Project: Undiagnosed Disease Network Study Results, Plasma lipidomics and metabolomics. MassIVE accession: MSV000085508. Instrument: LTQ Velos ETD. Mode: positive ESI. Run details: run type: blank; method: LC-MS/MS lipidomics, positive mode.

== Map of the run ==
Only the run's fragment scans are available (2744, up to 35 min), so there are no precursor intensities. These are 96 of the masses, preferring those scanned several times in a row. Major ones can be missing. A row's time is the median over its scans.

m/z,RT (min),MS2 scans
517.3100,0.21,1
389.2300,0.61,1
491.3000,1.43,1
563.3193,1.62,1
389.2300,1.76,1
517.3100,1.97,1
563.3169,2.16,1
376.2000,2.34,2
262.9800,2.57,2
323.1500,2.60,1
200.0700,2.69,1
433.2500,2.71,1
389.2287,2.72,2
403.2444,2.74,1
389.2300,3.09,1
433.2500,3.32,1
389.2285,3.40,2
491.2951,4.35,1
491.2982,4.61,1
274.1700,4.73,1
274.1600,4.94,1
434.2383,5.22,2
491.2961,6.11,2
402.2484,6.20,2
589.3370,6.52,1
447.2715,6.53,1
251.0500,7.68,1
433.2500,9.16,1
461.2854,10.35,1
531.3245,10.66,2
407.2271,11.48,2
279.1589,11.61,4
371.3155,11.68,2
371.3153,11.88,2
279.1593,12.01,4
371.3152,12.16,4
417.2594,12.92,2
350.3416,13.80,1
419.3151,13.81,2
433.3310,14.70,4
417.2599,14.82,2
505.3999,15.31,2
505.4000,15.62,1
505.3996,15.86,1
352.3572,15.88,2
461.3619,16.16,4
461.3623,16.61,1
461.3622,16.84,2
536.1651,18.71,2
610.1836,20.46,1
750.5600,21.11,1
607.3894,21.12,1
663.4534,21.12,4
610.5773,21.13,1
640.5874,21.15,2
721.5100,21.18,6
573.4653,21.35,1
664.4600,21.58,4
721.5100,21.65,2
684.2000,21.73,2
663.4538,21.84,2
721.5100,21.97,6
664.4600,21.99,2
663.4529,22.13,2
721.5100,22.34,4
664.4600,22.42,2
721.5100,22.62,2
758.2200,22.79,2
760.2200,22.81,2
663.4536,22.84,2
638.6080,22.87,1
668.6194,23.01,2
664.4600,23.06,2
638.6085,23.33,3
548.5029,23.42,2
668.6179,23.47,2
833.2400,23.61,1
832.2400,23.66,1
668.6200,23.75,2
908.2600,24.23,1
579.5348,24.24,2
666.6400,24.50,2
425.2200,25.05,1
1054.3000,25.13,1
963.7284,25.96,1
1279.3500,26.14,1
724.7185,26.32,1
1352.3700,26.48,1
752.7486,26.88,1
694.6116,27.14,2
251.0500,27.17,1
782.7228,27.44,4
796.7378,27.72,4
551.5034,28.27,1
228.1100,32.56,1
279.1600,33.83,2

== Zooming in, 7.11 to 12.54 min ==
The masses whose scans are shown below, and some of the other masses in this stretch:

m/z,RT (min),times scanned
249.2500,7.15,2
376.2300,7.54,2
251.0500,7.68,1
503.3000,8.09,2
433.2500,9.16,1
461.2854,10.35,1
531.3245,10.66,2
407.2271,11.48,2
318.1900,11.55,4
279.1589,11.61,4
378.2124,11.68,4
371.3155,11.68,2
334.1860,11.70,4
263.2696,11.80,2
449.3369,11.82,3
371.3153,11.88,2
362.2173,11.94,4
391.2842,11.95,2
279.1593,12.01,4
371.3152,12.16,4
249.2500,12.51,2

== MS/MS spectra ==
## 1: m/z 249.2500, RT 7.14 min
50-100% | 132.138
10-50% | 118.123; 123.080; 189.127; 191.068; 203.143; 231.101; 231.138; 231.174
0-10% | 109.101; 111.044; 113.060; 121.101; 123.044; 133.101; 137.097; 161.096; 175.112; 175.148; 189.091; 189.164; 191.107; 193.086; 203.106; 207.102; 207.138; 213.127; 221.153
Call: Not annotated.

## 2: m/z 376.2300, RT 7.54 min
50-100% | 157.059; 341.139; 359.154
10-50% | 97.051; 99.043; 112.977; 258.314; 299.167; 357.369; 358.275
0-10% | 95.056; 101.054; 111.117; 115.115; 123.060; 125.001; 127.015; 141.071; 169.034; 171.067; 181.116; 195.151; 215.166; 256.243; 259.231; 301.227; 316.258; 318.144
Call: By mass alone: 171.067 C9H7N4+, 111.117 C8H15+, 97.051 C3H5N4+.

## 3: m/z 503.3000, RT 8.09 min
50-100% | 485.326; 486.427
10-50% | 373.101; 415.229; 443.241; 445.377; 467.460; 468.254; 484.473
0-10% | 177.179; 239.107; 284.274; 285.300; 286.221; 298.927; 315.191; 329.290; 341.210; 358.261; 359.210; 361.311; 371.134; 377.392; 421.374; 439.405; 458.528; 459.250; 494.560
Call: The ion is C29H43O7+. This scan alone may not settle the call. Some main peaks are unassigned, so the spectrum may be mixed.

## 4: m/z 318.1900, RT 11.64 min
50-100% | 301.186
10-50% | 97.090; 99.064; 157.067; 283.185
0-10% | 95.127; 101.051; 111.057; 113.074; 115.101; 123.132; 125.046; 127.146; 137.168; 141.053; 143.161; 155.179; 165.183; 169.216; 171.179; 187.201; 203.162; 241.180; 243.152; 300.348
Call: The ion is C15H28NO6+. This scan alone may not settle the call.

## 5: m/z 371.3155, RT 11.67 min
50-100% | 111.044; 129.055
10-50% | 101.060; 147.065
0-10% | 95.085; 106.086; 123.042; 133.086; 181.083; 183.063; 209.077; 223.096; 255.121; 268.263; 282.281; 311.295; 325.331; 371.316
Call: [M+H]+ of C22H42O4; best candidate, uncertain: Di(2-ethylhexyl) adipate, CCCCC(CC)COC(=O)CCCCC(=O)OCC(CC)CCCC. Likely class: Fatty Acyls.
Fragment ions: 371.316 = C22H43O4+ precursor; 311.295 = C20H39O2+; 147.065 = C6H11O4+; 129.055 = C6H9O3+; 111.044 = C6H7O2+; 101.060 = C5H9O2+
Ranked candidates for C22H42O4 [M+H]+: Di(2-ethylhexyl) adipate, CCCCC(CC)COC(=O)CCCCC(=O)OCC(CC)CCCC, p=0.67; Dioctyl adipate, CCCCCCCCOC(=O)CCCCC(=O)OCCCCCCCC, p=0.11; none of these, p=0.22

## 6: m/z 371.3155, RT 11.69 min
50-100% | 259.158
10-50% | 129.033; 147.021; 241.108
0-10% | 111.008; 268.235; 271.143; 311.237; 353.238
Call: The ion is C22H43O4+. This scan alone may not settle the call. Some main peaks are unassigned, so the spectrum may be mixed.

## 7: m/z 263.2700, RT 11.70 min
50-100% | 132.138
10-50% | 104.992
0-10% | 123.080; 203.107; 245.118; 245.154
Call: Ion formula probably C14H35N2O2+.
Fragment ions: 132.138 = C7H18NO+

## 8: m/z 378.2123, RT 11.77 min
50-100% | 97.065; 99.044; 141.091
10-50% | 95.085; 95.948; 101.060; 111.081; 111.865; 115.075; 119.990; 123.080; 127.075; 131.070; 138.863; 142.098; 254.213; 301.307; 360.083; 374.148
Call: Ion formula probably C17H32NO8+. This spectrum alone may not be enough to confirm it.
Fragment ions: 141.091 = C8H13O2+; 131.070 = C6H11O3+; 127.075 = C7H11O2+; 123.080 = C8H11O+; 115.075 = C6H11O2+; 111.081 = C7H11O+; 101.060 = C5H9O2+; 99.044 = C5H7O2+; 97.065 = C6H9O+; 95.085 = C7H11+

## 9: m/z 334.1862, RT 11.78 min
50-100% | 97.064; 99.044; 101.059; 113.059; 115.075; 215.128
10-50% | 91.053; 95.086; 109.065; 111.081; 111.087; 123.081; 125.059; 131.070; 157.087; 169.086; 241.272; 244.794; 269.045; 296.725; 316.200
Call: Ion formula probably C15H28NO7+. This spectrum alone may not be enough to confirm it.
Fragment ions: 215.128 = C11H19O4+; 169.086 = C9H13O3+; 157.087 = C8H13O3+; 131.070 = C6H11O3+; 125.059 = C7H9O2+; 123.081 = C8H11O+; 115.075 = C6H11O2+; 113.059 = C6H9O2+; 111.081 = C7H11O+; 109.065 = C7H9O+; 101.059 = C5H9O2+; 99.044 = C5H7O2+; 97.064 = C6H9O+; 95.086 = C7H11+

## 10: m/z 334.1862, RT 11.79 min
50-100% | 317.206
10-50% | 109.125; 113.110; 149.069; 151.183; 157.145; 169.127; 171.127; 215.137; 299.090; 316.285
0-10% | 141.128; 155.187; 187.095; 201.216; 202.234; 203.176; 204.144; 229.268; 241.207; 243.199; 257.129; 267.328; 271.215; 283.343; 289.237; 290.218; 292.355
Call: By mass alone: 157.145 C7H17N4+, 141.128 C9H17O+.

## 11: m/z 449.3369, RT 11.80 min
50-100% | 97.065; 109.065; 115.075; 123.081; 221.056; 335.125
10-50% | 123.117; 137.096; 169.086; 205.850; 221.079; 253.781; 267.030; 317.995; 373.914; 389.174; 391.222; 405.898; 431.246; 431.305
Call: Ion formula probably C26H45N2O4+.

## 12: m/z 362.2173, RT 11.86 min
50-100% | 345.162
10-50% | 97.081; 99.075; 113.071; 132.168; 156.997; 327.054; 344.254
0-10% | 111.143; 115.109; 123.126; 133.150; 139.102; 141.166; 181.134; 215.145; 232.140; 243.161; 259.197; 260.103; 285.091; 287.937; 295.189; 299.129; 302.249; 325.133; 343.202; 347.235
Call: The ion is C17H32NO7+. This scan alone may not settle the call. Some main peaks are unassigned, so the spectrum may be mixed.

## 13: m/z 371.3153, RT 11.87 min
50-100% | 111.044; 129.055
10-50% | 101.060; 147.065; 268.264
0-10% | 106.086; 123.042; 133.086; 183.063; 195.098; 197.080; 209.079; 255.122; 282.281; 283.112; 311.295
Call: [M+H]+ of C22H42O4; best candidate, uncertain: Di(2-ethylhexyl) adipate, CCCCC(CC)COC(=O)CCCCC(=O)OCC(CC)CCCC. Likely class: Fatty Acyls.
Fragment ions: 147.065 = C6H11O4+; 129.055 = C6H9O3+; 111.044 = C6H7O2+; 101.060 = C5H9O2+
Ranked candidates for C22H42O4 [M+H]+: Di(2-ethylhexyl) adipate, CCCCC(CC)COC(=O)CCCCC(=O)OCC(CC)CCCC, p=0.67; Dioctyl adipate, CCCCCCCCOC(=O)CCCCC(=O)OCCCCCCCC, p=0.11; none of these, p=0.22

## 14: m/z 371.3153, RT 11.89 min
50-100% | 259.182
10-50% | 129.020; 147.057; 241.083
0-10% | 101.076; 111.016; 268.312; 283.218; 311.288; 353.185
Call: The ion is C22H43O4+. This scan alone may not settle the call. Some main peaks are unassigned, so the spectrum may be mixed.

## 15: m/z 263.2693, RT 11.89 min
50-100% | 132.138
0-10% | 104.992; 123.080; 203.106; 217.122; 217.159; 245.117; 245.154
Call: Ion formula probably C14H35N2O2+.
Fragment ions: 132.138 = C7H18NO+

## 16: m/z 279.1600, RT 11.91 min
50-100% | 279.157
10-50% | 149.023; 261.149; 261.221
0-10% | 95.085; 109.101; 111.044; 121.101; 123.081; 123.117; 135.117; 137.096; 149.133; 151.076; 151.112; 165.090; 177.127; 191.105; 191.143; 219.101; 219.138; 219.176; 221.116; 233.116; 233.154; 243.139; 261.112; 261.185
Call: The ion is C16H23O4+. This scan alone may not settle the call.
Fragment ions: 279.157 = C16H23O4+ precursor; 261.149 = C16H21O3+; 243.139 = C16H19O2+; 233.154 = C15H21O2+; 233.116 = C14H17O3+; 219.138 = C14H19O2+; 219.101 = C13H15O3+; 191.143 = C13H19O+; 177.127 = C12H17O+; 165.090 = C10H13O2+; 151.112 = C10H15O+; 151.076 = C9H11O2+; 149.133 = C11H17+; 149.023 = C8H5O3+; 137.096 = C9H13O+; 135.117 = C10H15+; 123.117 = C9H15+; 123.081 = C8H11O+; 121.101 = C9H13+; 111.044 = C6H7O2+; 109.101 = C8H13+; 95.085 = C7H11+
Ranked candidates for C16H22O4 [M+H]+: Dibutyl phthalate, CCCCOC(=O)c1ccccc1C(=O)OCCCC, p=0.10; none of these, p=0.90

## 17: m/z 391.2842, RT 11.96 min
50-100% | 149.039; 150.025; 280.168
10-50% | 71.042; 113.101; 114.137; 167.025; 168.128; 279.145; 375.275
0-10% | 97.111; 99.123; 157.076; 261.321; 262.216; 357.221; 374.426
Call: Ion formula probably C24H39O4+. Some main peaks are unassigned, so the spectrum may be mixed.

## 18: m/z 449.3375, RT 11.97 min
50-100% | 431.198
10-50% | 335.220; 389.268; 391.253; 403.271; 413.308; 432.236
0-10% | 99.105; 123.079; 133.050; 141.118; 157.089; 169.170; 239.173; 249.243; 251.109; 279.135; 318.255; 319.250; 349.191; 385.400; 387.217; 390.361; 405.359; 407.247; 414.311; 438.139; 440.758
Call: Ion formula probably C26H45N2O4+. This scan alone may not settle the call. Some main peaks are unassigned, so the spectrum may be mixed.

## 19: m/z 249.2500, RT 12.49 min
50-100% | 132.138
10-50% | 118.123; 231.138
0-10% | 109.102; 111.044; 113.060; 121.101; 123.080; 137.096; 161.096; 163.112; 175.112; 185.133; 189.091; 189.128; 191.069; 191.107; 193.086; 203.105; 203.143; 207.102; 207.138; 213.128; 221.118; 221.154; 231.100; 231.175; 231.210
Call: No confident match or formula.

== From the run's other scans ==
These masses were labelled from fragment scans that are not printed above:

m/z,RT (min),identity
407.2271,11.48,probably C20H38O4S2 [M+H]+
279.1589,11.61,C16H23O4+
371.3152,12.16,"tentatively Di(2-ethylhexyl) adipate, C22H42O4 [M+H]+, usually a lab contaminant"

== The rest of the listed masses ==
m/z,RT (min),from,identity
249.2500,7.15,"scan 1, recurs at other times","unlabelled (perhaps background, or a peak's tail)"
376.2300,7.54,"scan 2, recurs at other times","unlabelled (perhaps background, or a peak's tail)"
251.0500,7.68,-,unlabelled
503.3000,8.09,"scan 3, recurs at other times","probably C29H43O7+ (the spectrum may be mixed) (perhaps background, or a peak's tail)"
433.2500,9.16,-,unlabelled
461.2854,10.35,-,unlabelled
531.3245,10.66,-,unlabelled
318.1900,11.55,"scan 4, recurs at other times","probably C15H28NO6+ (perhaps background, or a peak's tail)"
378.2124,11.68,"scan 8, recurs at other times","tentatively C17H32NO8+ (perhaps background, or a peak's tail)"
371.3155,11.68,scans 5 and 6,"tentatively Di(2-ethylhexyl) adipate, C22H42O4 [M+H]+, usually a lab contaminant"
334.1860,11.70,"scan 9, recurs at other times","tentatively C15H28NO7+ (perhaps background, or a peak's tail)"
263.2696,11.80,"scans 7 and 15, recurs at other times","tentatively C14H35N2O2+ (perhaps background, or a peak's tail)"
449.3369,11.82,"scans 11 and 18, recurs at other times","tentatively C26H45N2O4+ (perhaps background, or a peak's tail)"
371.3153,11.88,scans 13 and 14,"tentatively Di(2-ethylhexyl) adipate, C22H42O4 [M+H]+, usually a lab contaminant"
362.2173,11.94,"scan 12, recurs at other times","probably C17H32NO7+ (the spectrum may be mixed) (perhaps background, or a peak's tail)"
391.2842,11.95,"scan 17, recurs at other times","tentatively C24H39O4+ (the spectrum may be mixed) (perhaps background, or a peak's tail)"
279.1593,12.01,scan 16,probably C16H23O4+
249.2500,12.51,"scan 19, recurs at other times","unlabelled (perhaps background, or a peak's tail)"